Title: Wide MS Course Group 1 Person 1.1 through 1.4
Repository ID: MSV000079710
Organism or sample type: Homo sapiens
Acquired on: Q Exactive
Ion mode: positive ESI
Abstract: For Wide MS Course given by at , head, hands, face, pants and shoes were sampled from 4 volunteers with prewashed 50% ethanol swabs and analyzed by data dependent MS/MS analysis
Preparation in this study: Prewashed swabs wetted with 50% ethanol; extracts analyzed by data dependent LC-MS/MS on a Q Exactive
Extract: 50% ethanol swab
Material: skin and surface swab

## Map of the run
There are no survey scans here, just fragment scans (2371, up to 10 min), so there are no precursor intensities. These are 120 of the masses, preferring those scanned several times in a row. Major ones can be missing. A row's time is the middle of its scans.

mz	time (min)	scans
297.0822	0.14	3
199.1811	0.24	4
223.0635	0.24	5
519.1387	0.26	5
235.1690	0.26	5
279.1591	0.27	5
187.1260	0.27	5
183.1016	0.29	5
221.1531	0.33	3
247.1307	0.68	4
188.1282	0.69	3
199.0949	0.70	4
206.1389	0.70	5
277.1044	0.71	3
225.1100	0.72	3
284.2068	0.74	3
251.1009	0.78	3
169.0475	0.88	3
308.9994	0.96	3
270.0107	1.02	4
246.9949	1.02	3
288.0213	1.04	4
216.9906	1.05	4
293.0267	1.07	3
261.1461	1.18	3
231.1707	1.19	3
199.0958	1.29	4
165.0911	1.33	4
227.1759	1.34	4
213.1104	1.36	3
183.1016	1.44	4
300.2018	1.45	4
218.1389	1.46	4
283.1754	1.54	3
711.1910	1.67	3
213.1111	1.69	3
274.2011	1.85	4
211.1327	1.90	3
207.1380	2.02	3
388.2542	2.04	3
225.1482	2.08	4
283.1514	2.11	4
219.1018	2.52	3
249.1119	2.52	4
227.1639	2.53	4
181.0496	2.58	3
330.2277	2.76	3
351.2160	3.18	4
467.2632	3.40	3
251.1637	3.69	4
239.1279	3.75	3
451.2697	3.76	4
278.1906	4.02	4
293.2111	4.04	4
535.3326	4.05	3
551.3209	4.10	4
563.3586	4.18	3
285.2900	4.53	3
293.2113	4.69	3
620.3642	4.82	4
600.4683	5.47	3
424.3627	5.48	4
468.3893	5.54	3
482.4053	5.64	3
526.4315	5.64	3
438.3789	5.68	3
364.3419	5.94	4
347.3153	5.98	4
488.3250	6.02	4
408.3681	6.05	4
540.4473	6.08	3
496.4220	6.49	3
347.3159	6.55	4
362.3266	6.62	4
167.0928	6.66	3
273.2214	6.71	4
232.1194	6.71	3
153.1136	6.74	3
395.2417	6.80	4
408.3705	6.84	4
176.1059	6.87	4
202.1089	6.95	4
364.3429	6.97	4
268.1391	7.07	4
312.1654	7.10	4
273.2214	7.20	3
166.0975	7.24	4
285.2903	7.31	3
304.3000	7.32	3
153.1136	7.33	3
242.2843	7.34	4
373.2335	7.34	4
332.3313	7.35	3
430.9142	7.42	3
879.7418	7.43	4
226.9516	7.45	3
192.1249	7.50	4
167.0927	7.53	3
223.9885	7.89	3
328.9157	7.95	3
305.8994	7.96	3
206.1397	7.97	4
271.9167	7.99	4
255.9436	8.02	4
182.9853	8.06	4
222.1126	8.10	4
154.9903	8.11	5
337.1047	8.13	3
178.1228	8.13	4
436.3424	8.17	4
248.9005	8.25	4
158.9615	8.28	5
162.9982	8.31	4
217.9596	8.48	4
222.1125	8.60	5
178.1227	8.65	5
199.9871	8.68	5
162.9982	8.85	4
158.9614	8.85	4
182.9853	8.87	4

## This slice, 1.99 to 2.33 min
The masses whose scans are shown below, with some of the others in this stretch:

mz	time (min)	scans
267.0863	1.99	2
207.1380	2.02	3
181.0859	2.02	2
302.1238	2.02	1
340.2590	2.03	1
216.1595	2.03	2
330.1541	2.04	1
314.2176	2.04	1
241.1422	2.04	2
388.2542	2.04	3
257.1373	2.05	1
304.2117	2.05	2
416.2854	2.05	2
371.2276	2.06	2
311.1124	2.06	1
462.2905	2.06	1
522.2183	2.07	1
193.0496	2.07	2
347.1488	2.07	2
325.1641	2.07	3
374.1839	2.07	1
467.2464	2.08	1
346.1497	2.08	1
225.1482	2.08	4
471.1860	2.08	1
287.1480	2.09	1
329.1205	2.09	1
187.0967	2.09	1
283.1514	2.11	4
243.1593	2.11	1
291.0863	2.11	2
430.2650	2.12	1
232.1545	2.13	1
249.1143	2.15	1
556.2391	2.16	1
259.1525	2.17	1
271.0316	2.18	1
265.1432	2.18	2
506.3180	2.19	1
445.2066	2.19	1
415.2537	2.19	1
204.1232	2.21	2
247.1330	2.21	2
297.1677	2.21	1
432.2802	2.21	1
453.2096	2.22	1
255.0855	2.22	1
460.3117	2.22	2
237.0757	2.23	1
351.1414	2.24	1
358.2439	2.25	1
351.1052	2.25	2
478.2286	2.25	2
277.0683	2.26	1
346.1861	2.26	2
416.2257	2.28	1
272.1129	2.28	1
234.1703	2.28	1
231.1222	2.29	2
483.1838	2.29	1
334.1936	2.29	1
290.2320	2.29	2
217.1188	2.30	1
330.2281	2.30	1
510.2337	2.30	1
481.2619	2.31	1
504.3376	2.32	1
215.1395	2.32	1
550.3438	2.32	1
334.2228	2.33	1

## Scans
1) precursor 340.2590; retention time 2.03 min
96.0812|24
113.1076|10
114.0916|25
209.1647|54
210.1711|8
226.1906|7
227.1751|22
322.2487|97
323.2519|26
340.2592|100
[M+H]+ of C18H33N3O3; best candidate, uncertain: O=C1CCCCCNC(=O)CCCCCNC(=O)CCCCCN1. Estimated probability 0.51.
Chance of each structure: O=C1CCCCCNC(=O)CCCCCNC(=O)CCCCCN1 as [M+H]+: 0.51; 6-[6-(6-aminohexanoylamino)hexanoylamino]hexanoic acid, NCCCCCC(=O)NCCCCCC(=O)NCCCCCC(=O)O as [M+H-H2O]+: 0.04; something else: 0.45
Peaks: 96.0812 C6H10N+; 113.1076 C6H13N2+; 114.0916 C6H12NO+; 209.1647 C12H21N2O+ loss of C6H13NO2; 226.1906 C12H24N3O+ loss of C6H10O2; 227.1751 C12H23N2O2+ loss of C6H11NO; 322.2487 C18H32N3O2+ loss of H2O; 340.2592 C18H34N3O3+ precursor

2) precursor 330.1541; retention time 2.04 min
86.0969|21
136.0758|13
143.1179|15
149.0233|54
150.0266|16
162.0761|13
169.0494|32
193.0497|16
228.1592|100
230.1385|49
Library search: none. Candidate ion formulas, none certain: C15H24NO7+, score 0.49. Small ions: 162.0761 C6H12NO4+, 143.1179 C7H15N2O+, 136.0758 C8H10NO+, 86.0969 C5H12N+.

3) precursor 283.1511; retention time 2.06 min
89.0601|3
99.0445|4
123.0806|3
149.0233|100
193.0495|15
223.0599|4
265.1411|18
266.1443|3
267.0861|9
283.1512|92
Best ion formula, uncertain: C13H24NaO5+. This scan alone may not settle the call.

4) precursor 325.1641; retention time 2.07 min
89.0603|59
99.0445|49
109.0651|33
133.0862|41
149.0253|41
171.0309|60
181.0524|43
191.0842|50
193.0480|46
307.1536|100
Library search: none. No formula scored well. Mass differences fit H2O to 307.1536. Small ions: 133.0862 C6H13O3+, 109.0651 C7H9O+, 99.0445 C5H7O2+, 89.0603 C4H9O2+.

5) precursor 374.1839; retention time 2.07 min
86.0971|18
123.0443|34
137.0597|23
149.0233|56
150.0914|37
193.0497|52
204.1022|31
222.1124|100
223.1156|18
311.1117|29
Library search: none. No formula scored well. Small ions: 150.0914 C9H12NO+, 123.0443 C7H7O2+, 86.0971 C5H12N+.

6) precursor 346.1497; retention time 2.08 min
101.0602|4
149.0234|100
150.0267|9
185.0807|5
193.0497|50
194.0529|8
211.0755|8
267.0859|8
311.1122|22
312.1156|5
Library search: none. Candidate ion formulas, none certain: C15H24NO8+, score 0.48. Mass differences fit H2O + NH3 to 311.1122.

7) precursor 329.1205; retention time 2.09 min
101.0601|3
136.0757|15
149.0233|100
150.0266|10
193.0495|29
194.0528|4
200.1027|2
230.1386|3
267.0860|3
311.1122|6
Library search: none. Candidate ion formulas, none certain: C13H22NaO8+, score 0.75. If right, neutral C13H22O8, [M+Na]+. Assuming C13H22NaO8+: fragment formulas: 193.0495 C10H9O4+, 149.0233 C8H5O3+.

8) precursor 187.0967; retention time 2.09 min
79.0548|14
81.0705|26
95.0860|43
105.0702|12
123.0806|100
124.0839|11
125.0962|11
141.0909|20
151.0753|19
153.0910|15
Ion formula C9H15O4+; adduct and structure open. Estimated probability 1.00.
Peaks: 79.0548 C6H7+ loss of C3H8O4; 81.0705 C6H9+ loss of C3H6O4; 95.0860 C7H11+ loss of C2H4O4; 105.0702 C8H9+; 123.0806 C8H11O+ loss of CH2O2 + H2O; 125.0962 C8H13O+ loss of CH2O3; 141.0909 C8H13O2+ loss of CH2O2; 151.0753 C9H11O2+ loss of 2 H2O

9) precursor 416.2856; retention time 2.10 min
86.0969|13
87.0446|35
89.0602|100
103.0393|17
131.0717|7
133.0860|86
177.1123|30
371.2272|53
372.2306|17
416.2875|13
Likely formula C18H38O9 ([M+NH4]+, ion C18H42NO9+). Estimated probability 0.82. Class: Organooxygen compounds.
Chance of each structure for C18H38O9 [M+NH4]+: 3,6,9,12,15,18,21,24-octaoxahexacosan-1-ol, CCOCCOCCOCCOCCOCCOCCOCCOCCO: 0.41; something else: 0.59
Peaks: 87.0446 C4H7O2+; 89.0602 C4H9O2+; 103.0393 C4H7O3+; 133.0860 C6H13O3+; 177.1123 C8H17O4+; 371.2272 C16H35O9+ loss of C2H7N; 416.2875 C18H42NO9+ precursor

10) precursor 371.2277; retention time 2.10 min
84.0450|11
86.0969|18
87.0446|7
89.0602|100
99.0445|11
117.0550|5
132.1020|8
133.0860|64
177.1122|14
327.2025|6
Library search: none. No formula scored well. Small ions: 133.0860 C6H13O3+, 132.1020 C6H14NO2+, 117.0550 C5H9O3+, 99.0445 C5H7O2+, 89.0602 C4H9O2+, 87.0446 C4H7O2+, 86.0969 C5H12N+, 84.0450 C4H6NO+.

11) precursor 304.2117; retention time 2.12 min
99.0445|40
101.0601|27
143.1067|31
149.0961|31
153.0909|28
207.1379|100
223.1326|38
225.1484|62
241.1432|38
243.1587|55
Likely formula C15H26O5 ([M+NH4]+, ion C15H30NO5+). This scan alone may not settle the call. Estimated probability 0.71.
Peaks: 99.0445 C5H7O2+; 101.0601 C5H9O2+; 143.1067 C8H15O2+ loss of C7H15NO3; 149.0961 C10H13O+; 153.0909 C9H13O2+; 207.1379 C13H19O2+; 223.1326 C13H19O3+; 225.1484 C13H21O3+; 241.1432 C13H21O4+; 243.1587 C13H23O4+ loss of C2H7NO

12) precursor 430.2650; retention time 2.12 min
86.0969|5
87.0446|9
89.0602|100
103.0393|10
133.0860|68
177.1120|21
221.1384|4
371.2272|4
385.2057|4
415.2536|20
Likely formula C18H36O10 ([M+NH4]+, ion C18H40NO10+). Estimated probability 0.82.
Peaks: 87.0446 C4H7O2+; 89.0602 C4H9O2+; 103.0393 C4H7O3+; 133.0860 C6H13O3+; 177.1120 C8H17O4+; 221.1384 C10H21O5+; 385.2057 C16H33O10+ loss of C2H7N

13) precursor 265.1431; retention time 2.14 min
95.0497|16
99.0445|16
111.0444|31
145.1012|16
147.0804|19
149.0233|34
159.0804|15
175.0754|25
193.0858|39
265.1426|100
Ion formula C15H21O4+; adduct and structure open. Estimated probability 1.00.
Peaks: 95.0497 C6H7O+ loss of C9H14O3; 99.0445 C5H7O2+ loss of C10H14O2; 111.0444 C6H7O2+ loss of C9H14O2; 145.1012 C11H13+ loss of C4H8O4; 147.0804 C10H11O+ loss of C5H10O3; 149.0233 C8H5O3+ loss of C7H16O; 159.0804 C11H11O+ loss of C4H10O3; 175.0754 C11H11O2+ loss of C4H10O2; 193.0858 C11H13O3+ loss of C4H8O; 265.1426 C15H21O4+ precursor

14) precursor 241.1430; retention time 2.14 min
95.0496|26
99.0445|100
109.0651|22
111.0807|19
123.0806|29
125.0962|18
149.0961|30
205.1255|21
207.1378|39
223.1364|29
Likely formula C13H20O4 ([M+H]+, ion C13H21O4+). Estimated probability 0.84.
Peaks: 95.0496 C6H7O+ loss of C7H14O3; 99.0445 C5H7O2+ loss of C8H14O2; 109.0651 C7H9O+ loss of C6H12O3; 111.0807 C7H11O+ loss of C6H10O3; 123.0806 C8H11O+ loss of C5H10O3; 125.0962 C8H13O+ loss of C5H8O3; 149.0961 C10H13O+ loss of C3H8O3

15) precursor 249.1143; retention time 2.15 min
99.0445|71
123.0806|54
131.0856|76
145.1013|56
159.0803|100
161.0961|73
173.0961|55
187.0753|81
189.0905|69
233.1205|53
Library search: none. No formula scored well. Small ions: 145.1013 C11H13+, 131.0856 C10H11+, 123.0806 C8H11O+, 99.0445 C5H7O2+.

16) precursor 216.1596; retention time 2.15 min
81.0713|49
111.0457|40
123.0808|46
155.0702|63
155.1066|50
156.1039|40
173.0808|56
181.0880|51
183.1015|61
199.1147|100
Best ion formula, uncertain: C11H22NO3+. Much of the strong signal is not assigned to this ion.

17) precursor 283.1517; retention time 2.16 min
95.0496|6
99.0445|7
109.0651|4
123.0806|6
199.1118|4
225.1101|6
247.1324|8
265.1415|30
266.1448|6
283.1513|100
Likely formula C13H24O5 ([M+Na]+, ion C13H24NaO5+). This scan alone may not settle the call. Estimated probability 0.75.
Peaks: 95.0496 C6H7O+; 99.0445 C5H7O2+ loss of C8H17NaO3; 109.0651 C7H9O+; 123.0806 C8H11O+; 225.1101 C10H18NaO4+ loss of C3H6O; 265.1415 C13H22NaO4+ loss of H2O; 283.1513 C13H24NaO5+ precursor

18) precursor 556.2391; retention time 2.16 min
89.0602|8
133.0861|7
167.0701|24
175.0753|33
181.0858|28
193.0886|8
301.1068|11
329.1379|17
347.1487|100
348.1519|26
Likely formula C26H34O12 ([M+NH4]+, ion C26H38NO12+). Estimated probability 0.98. Class: 2-arylbenzofuran flavonoids.
Peaks: 89.0602 C4H9O2+; 133.0861 C6H13O3+; 167.0701 C9H11O3+; 175.0753 C11H11O2+; 181.0858 C10H13O3+; 301.1068 C17H17O5+; 329.1379 C19H21O5+; 347.1487 C19H23O6+

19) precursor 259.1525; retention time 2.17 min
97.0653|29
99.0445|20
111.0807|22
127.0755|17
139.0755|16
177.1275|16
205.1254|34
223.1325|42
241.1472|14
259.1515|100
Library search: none. No formula scored well. Mass differences fit 2 H2O to 223.1325. Small ions: 127.0755 C7H11O2+, 111.0807 C7H11O+, 99.0445 C5H7O2+.

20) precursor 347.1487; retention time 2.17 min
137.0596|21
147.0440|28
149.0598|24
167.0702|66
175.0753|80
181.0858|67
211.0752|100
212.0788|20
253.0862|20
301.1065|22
Ion formula C19H23O6+; adduct and structure open. Estimated probability 0.99.
Peaks: 137.0596 C8H9O2+; 147.0440 C9H7O2+; 149.0598 C9H9O2+ loss of C10H14O4; 167.0702 C9H11O3+ loss of C10H12O3; 175.0753 C11H11O2+ loss of C8H12O4; 181.0858 C10H13O3+ loss of C9H10O3; 211.0752 C14H11O2+ loss of C5H12O4; 253.0862 C16H13O3+; 301.1065 C17H17O5+ loss of C2H6O

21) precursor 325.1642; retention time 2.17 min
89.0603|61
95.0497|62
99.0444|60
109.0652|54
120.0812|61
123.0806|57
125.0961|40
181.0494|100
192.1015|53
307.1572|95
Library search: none. No formula scored well. Small ions: 125.0961 C8H13O+, 123.0806 C8H11O+, 120.0812 C8H10N+, 109.0652 C7H9O+, 99.0444 C5H7O2+, 95.0497 C6H7O+, 89.0603 C4H9O2+.

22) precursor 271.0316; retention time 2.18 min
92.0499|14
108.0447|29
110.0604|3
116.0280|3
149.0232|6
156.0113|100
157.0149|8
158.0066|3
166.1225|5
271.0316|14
sulfamethizole, C9H10N4O2S2, [M+H]+, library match (level 2). SMILES Cc1nnc(NS(=O)(=O)c2ccc(N)cc2)s1. Class: Benzenoids > Benzene and substituted derivatives.
Peaks: 92.0499 C6H6N+ loss of C3H5N3O2S2; 108.0447 C6H6NO+ loss of C3H5N3OS2; 116.0280 C3H6N3S+ loss of C6H5NO2S; 156.0113 C6H6NO2S+ loss of C3H5N3S; 271.0316 C9H11N4O2S2+ precursor

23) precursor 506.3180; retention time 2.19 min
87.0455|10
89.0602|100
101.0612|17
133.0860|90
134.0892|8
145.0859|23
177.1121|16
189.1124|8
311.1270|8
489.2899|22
Likely formula C21H44O12 ([M+NH4]+, ion C21H48NO12+). Estimated probability 0.99.
Chance of each structure for C21H44O12 [M+NH4]+: OCCOCCOCCOCCOCCOCC(O)COCCOCCOCCOCCO (in silico): 0.06; OCCOCCOCCOCCOCCOCCOCC(O)COCCOCCOCCO (in silico): 0.06; something else: 0.88
Peaks: 89.0602 C4H9O2+; 133.0860 C6H13O3+; 145.0859 C7H13O3+; 177.1121 C8H17O4+; 189.1124 C9H17O4+; 489.2899 C21H45O12+ loss of NH3

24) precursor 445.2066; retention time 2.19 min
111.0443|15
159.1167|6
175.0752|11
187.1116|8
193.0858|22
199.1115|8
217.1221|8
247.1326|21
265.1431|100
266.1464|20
Level 2: C21H32O10 | [M+H]+ | CC(C=CC1(O)C2(C)COC1(C)CC(OC1OC(CO)C(O)C(O)C1O)C2)=CC(=O)O Regioisomers cannot be ruled out by MS2. Class: Lipids and lipid-like molecules > Prenol lipids.
Peaks: 111.0443 C6H7O2+; 159.1167 C12H15+; 175.0752 C11H11O2+; 187.1116 C13H15O+; 193.0858 C11H13O3+; 199.1115 C14H15O+; 217.1221 C14H17O2+; 247.1326 C15H19O3+ loss of C6H14O7; 265.1431 C15H21O4+ loss of C6H12O6

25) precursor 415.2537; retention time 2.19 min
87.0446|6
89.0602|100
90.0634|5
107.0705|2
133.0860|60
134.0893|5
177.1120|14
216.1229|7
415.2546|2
Formula C18H38O10, ion [M+H]+. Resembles Nonaethylene glycol (C(CO)OCCOCCOCCOCCOCCOCCOCCOCCO) but not peak for peak; possibly an isomer. Compound class: Organic oxygen compounds > Organooxygen compounds.
Peaks: 87.0446 C4H7O2+; 89.0602 C4H9O2+; 107.0705 C4H11O3+; 133.0860 C6H13O3+; 177.1120 C8H17O4+; 415.2546 C18H39O10+ precursor

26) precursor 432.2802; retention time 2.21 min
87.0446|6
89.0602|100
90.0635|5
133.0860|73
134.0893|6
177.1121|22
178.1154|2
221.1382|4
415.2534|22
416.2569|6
Appears at about the same time as scan 25, and together they fit one molecule, C18H38O10, as [M+H]+ there and [M+NH4]+ here. [M+NH4]+ of C18H38O10, probably Nonaethylene glycol, OCCOCCOCCOCCOCCOCCOCCOCCOCCO. Estimated probability 0.88. Class: Organooxygen compounds.
Chance of each structure for C18H38O10 [M+NH4]+: Nonaethylene glycol, OCCOCCOCCOCCOCCOCCOCCOCCOCCO: 0.88; something else: 0.12
Peaks: 87.0446 C4H7O2+; 89.0602 C4H9O2+; 133.0860 C6H13O3+; 177.1121 C8H17O4+; 415.2534 C18H39O10+ loss of NH3

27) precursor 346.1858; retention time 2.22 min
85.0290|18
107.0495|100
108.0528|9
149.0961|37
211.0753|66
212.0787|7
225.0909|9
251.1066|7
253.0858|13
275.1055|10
Likely formula C16H24O7 ([M+NH4]+, ion C16H28NO7+). Estimated probability 0.99.
Chance of each structure for C16H24O7 [M+NH4]+: Rhododendrin, CC(CCc1ccc(O)cc1)OC1OC(CO)C(O)C(O)C1O: 0.46; CC(O)CCc1ccc(OC2OC(CO)C(O)C(O)C2O)cc1: 0.17; something else: 0.37
Peaks: 85.0290 C4H5O2+; 107.0495 C7H7O+; 149.0961 C10H13O+ loss of C6H15NO6

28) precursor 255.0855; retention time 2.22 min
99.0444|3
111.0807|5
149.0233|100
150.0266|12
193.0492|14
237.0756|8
Likely formula C12H14O6 ([M+H]+, ion C12H15O6+). Estimated probability 0.98. Class: Benzene and substituted derivatives.
Chance of each structure for C12H14O6 [M+H]+: Bis(2-Hydroxyethyl) terephthalate, O=C(OCCO)c1ccc(C(=O)OCCO)cc1: 0.36; something else: 0.64
Peaks: 111.0807 C7H11O+ loss of C5H4O5; 149.0233 C8H5O3+ loss of C4H10O3; 193.0492 C10H9O4+ loss of C2H6O2; 237.0756 C12H13O5+ loss of H2O

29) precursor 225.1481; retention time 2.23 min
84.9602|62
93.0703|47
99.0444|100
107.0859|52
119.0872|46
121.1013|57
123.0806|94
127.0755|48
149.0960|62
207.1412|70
Likely formula C13H20O3 ([M+H]+, ion C13H21O3+). Estimated probability 0.86.
Peaks: 93.0703 C7H9+ loss of C6H12O3; 99.0444 C5H7O2+ loss of C8H14O; 107.0859 C8H11+ loss of C5H10O3; 121.1013 C9H13+ loss of C4H8O3; 123.0806 C8H11O+ loss of C5H10O2; 127.0755 C7H11O2+ loss of C6H10O; 149.0960 C10H13O+ loss of C3H8O2

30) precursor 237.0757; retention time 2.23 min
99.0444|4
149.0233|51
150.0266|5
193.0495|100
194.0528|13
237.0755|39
Comes out with scan 28, and together they fit one molecule, C12H14O6, as [M+H]+ there and [M+H-H2O]+ here. The ion is then C12H13O5+.
Peaks: 149.0233 C8H5O3+ loss of C4H8O2; 193.0495 C10H9O4+ loss of C2H4O; 237.0755 C12H13O5+ precursor

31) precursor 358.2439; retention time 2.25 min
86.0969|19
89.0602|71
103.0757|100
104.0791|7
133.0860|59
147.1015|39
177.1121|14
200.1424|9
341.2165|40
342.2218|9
[M+NH4]+ of C15H32O8, probably COCCOCCOCCOCCOCCOCCOCCO. Estimated probability 0.74. Class: Organooxygen compounds.
Chance of each structure for C15H32O8 [M+NH4]+: COCCOCCOCCOCCOCCOCCOCCO: 0.74; something else: 0.26
Peaks: 89.0602 C4H9O2+; 103.0757 C5H11O2+; 133.0860 C6H13O3+; 147.1015 C7H15O3+; 177.1121 C8H17O4+; 341.2165 C15H33O8+ loss of NH3

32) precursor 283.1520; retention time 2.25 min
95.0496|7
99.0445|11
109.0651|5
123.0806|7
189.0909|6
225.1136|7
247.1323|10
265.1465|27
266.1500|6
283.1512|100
Likely formula C13H24O5 ([M+Na]+, ion C13H24NaO5+). This scan alone may not settle the call. Estimated probability 0.73.
Peaks: 95.0496 C6H7O+; 99.0445 C5H7O2+ loss of C8H17NaO3; 109.0651 C7H9O+; 123.0806 C8H11O+; 283.1512 C13H24NaO5+ precursor

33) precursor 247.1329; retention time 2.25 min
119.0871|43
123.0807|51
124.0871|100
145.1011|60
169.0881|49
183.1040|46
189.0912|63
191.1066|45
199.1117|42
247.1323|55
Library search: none. No formula scored well. Small ions: 145.1011 C11H13+, 124.0871 C6H10N3+, 123.0807 C8H11O+.

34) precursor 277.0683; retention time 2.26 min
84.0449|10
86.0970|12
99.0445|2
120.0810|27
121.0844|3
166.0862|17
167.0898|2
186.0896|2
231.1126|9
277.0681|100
Appears at about the same time as scan 28, and the two masses fit one molecule, C12H14O6, as [M+H]+ there and [M+Na]+ here. Going by this scan only: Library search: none. No formula scored well. Small ions: 99.0445 C5H7O2+, 86.0970 C5H12N+, 84.0449 C4H6NO+.

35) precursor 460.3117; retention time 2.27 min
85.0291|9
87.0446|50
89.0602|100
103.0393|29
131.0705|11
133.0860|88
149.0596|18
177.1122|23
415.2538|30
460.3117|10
[M+NH4]+ of C20H42O10; best candidate, uncertain: PEG-10EO, CCOCCOCCOCCOCCOCCOCCOCCOCCOCCO. Estimated probability 0.50.
Chance of each structure for C20H42O10 [M+NH4]+: PEG-10EO, CCOCCOCCOCCOCCOCCOCCOCCOCCOCCO: 0.50; something else: 0.50
Peaks: 85.0291 C4H5O2+; 87.0446 C4H7O2+; 89.0602 C4H9O2+; 103.0393 C4H7O3+; 131.0705 C6H11O3+; 133.0860 C6H13O3+; 149.0596 C9H9O2+; 177.1122 C8H17O4+; 415.2538 C18H39O10+ loss of C2H7N; 460.3117 C20H46NO10+ precursor

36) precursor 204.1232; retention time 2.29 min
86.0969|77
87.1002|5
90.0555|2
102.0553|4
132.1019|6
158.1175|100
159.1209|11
Ion formula C9H18NO4+; adduct and structure open. Estimated probability 1.00. Class: Carboxylic acids and derivatives.
Peaks: 86.0969 C5H12N+ loss of C4H6O4; 102.0553 C4H8NO2+ loss of C5H10O2; 132.1019 C6H14NO2+ loss of C3H4O2; 158.1175 C8H16NO2+ loss of CH2O2

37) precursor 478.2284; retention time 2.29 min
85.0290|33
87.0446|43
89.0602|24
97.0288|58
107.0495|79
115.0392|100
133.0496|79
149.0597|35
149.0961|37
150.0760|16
[M+NH4]+ of C21H32O11; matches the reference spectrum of CC(CCc1ccc(O)cc1)OC1OC(COC2OCC(O)(CO)C2O)C(O)C(O)C1O. Isomers are not excluded. Compound class: Lipids and lipid-like molecules > Fatty Acyls.
Peaks: 85.0290 C4H5O2+; 87.0446 C4H7O2+; 97.0288 C5H5O2+; 107.0495 C7H7O+; 115.0392 C5H7O3+; 133.0496 C5H9O4+; 149.0597 C9H9O2+; 149.0961 C10H13O+; 150.0760 C5H12NO4+

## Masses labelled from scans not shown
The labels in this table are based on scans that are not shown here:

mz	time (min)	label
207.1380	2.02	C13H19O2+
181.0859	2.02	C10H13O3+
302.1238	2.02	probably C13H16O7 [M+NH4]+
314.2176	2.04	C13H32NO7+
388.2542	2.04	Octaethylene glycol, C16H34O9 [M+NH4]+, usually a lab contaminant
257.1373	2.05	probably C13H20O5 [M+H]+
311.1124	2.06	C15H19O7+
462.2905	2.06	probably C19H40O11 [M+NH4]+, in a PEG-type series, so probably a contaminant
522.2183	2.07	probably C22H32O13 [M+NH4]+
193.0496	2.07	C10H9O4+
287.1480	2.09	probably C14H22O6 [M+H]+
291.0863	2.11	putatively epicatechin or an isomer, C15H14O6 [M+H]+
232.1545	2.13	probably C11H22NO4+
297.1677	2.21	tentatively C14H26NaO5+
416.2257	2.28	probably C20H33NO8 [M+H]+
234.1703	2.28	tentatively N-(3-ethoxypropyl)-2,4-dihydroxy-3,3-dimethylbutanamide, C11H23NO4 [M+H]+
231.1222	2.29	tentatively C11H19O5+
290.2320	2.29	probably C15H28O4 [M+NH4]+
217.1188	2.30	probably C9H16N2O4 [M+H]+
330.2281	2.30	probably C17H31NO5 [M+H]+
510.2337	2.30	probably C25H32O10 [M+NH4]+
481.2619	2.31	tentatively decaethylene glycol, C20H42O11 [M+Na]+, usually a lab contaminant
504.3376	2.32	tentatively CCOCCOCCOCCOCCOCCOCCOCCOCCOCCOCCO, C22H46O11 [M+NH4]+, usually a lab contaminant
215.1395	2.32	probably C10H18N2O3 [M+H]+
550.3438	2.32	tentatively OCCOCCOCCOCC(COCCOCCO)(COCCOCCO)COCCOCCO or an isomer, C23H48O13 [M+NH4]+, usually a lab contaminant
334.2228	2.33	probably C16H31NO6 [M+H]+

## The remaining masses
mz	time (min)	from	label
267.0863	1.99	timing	probably [M+H-H2O]+ of the molecule that gives 302.1238 (C13H16O7)
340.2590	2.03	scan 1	tentatively O=C1CCCCCNC(=O)CCCCCNC(=O)CCCCCN1, C18H33N3O3 [M+H]+, usually a lab contaminant
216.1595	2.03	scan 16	tentatively C11H22NO3+ (the spectrum may be mixed)
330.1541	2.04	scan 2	unknown
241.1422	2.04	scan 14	probably C13H20O4 [M+H]+
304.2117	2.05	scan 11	probably C15H26O5 [M+NH4]+
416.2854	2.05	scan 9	probably C18H38O9 [M+NH4]+, in a PEG-type series, so probably a contaminant
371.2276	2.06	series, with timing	probably [M+H]+ of the molecule that gives 388.2542 (Octaethylene glycol), usually a lab contaminant
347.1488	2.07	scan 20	C19H23O6+
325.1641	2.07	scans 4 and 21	unknown
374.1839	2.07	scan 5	unknown
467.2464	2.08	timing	probably [M+Na]+ of the molecule that gives 462.2905 (C19H40O11), in a PEG-type series, so probably a contaminant
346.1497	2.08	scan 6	unknown
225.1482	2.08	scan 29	probably C13H20O3 [M+H]+
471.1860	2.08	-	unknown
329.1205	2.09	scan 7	unknown
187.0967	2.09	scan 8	C9H15O4+
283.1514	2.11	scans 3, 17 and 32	probably C13H24O5 [M+Na]+
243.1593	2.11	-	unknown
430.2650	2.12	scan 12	probably C18H36O10 [M+NH4]+
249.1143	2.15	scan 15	unknown
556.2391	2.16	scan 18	probably C26H34O12 [M+NH4]+
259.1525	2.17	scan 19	unknown
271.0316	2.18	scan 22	putatively sulfamethizole, C9H10N4O2S2 [M+H]+, often an added standard
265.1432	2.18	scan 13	C15H21O4+
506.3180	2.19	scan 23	probably C21H44O12 [M+NH4]+, in a PEG-type series, so probably a contaminant
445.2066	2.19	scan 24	putatively CC(C=CC1(O)C2(C)COC1(C)CC(OC1OC(CO)C(O)C(O)C1O)C2)=CC(=O)O or an isomer, C21H32O10 [M+H]+
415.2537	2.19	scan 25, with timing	probably [M+H]+ of the molecule that gives 432.2802 (likely Nonaethylene glycol), usually a lab contaminant
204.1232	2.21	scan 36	C9H18NO4+
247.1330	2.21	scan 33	unknown
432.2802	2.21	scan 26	likely Nonaethylene glycol, C18H38O10 [M+NH4]+, usually a lab contaminant
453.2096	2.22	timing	probably [M+K]+ of the molecule that gives 432.2802 (likely Nonaethylene glycol), usually a lab contaminant
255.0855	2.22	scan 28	probably C12H14O6 [M+H]+
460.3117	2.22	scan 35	tentatively PEG-10EO, C20H42O10 [M+NH4]+, usually a lab contaminant
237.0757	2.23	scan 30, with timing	probably [M+H-H2O]+ of the molecule that gives 255.0855 (C12H14O6)
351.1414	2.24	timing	probably [M+Na]+ of the molecule that gives 346.1861 (C16H24O7)
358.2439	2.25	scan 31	likely COCCOCCOCCOCCOCCOCCOCCO, C15H32O8 [M+NH4]+, usually a lab contaminant
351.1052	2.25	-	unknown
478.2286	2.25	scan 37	putatively CC(CCc1ccc(O)cc1)OC1OC(COC2OCC(O)(CO)C2O)C(O)C(O)C1O or an isomer, C21H32O11 [M+NH4]+
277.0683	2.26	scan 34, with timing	probably [M+Na]+ of the molecule that gives 255.0855 (C12H14O6)
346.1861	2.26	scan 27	probably C16H24O7 [M+NH4]+
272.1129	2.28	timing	probably [M+NH4]+ of the molecule that gives 255.0855 (C12H14O6)
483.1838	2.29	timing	probably [M+Na]+ of the molecule that gives 478.2286 (C21H32O11)
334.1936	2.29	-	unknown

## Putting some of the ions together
- At 2.02 min, 2 masses probably come from one molecule, C13H16O7: 302.1238 [M+NH4]+ and 267.0863 [M+H-H2O]+.
- At 2.04 min, 2 masses probably come from one molecule, Octaethylene glycol (C16H34O9), usually a lab contaminant: 388.2542 [M+NH4]+ and 371.2276 [M+H]+.
- At 2.06 min, 2 masses probably come from one molecule, C19H40O11, in a PEG-type series, so probably a contaminant: 462.2905 [M+NH4]+ and 467.2464 [M+Na]+.
- At 2.21 min, 3 masses probably come from one molecule, likely Nonaethylene glycol (C18H38O10), usually a lab contaminant: 432.2802 [M+NH4]+, 415.2537 [M+H]+ and 453.2096 [M+K]+.
- At 2.22 min, 4 masses probably come from one molecule, C12H14O6: 255.0855 [M+H]+, 277.0683 [M+Na]+, 272.1129 [M+NH4]+ and 237.0757 [M+H-H2O]+.
- At 2.25 min, 2 masses probably come from one molecule, putatively CC(CCc1ccc(O)cc1)OC1OC(COC2OCC(O)(CO)C2O)C(O)C(O)C1O or an isomer (C21H32O11): 478.2286 [M+NH4]+ and 483.1838 [M+Na]+.
- At 2.26 min, 2 masses probably come from one molecule, C16H24O7: 346.1861 [M+NH4]+ and 351.1414 [M+Na]+.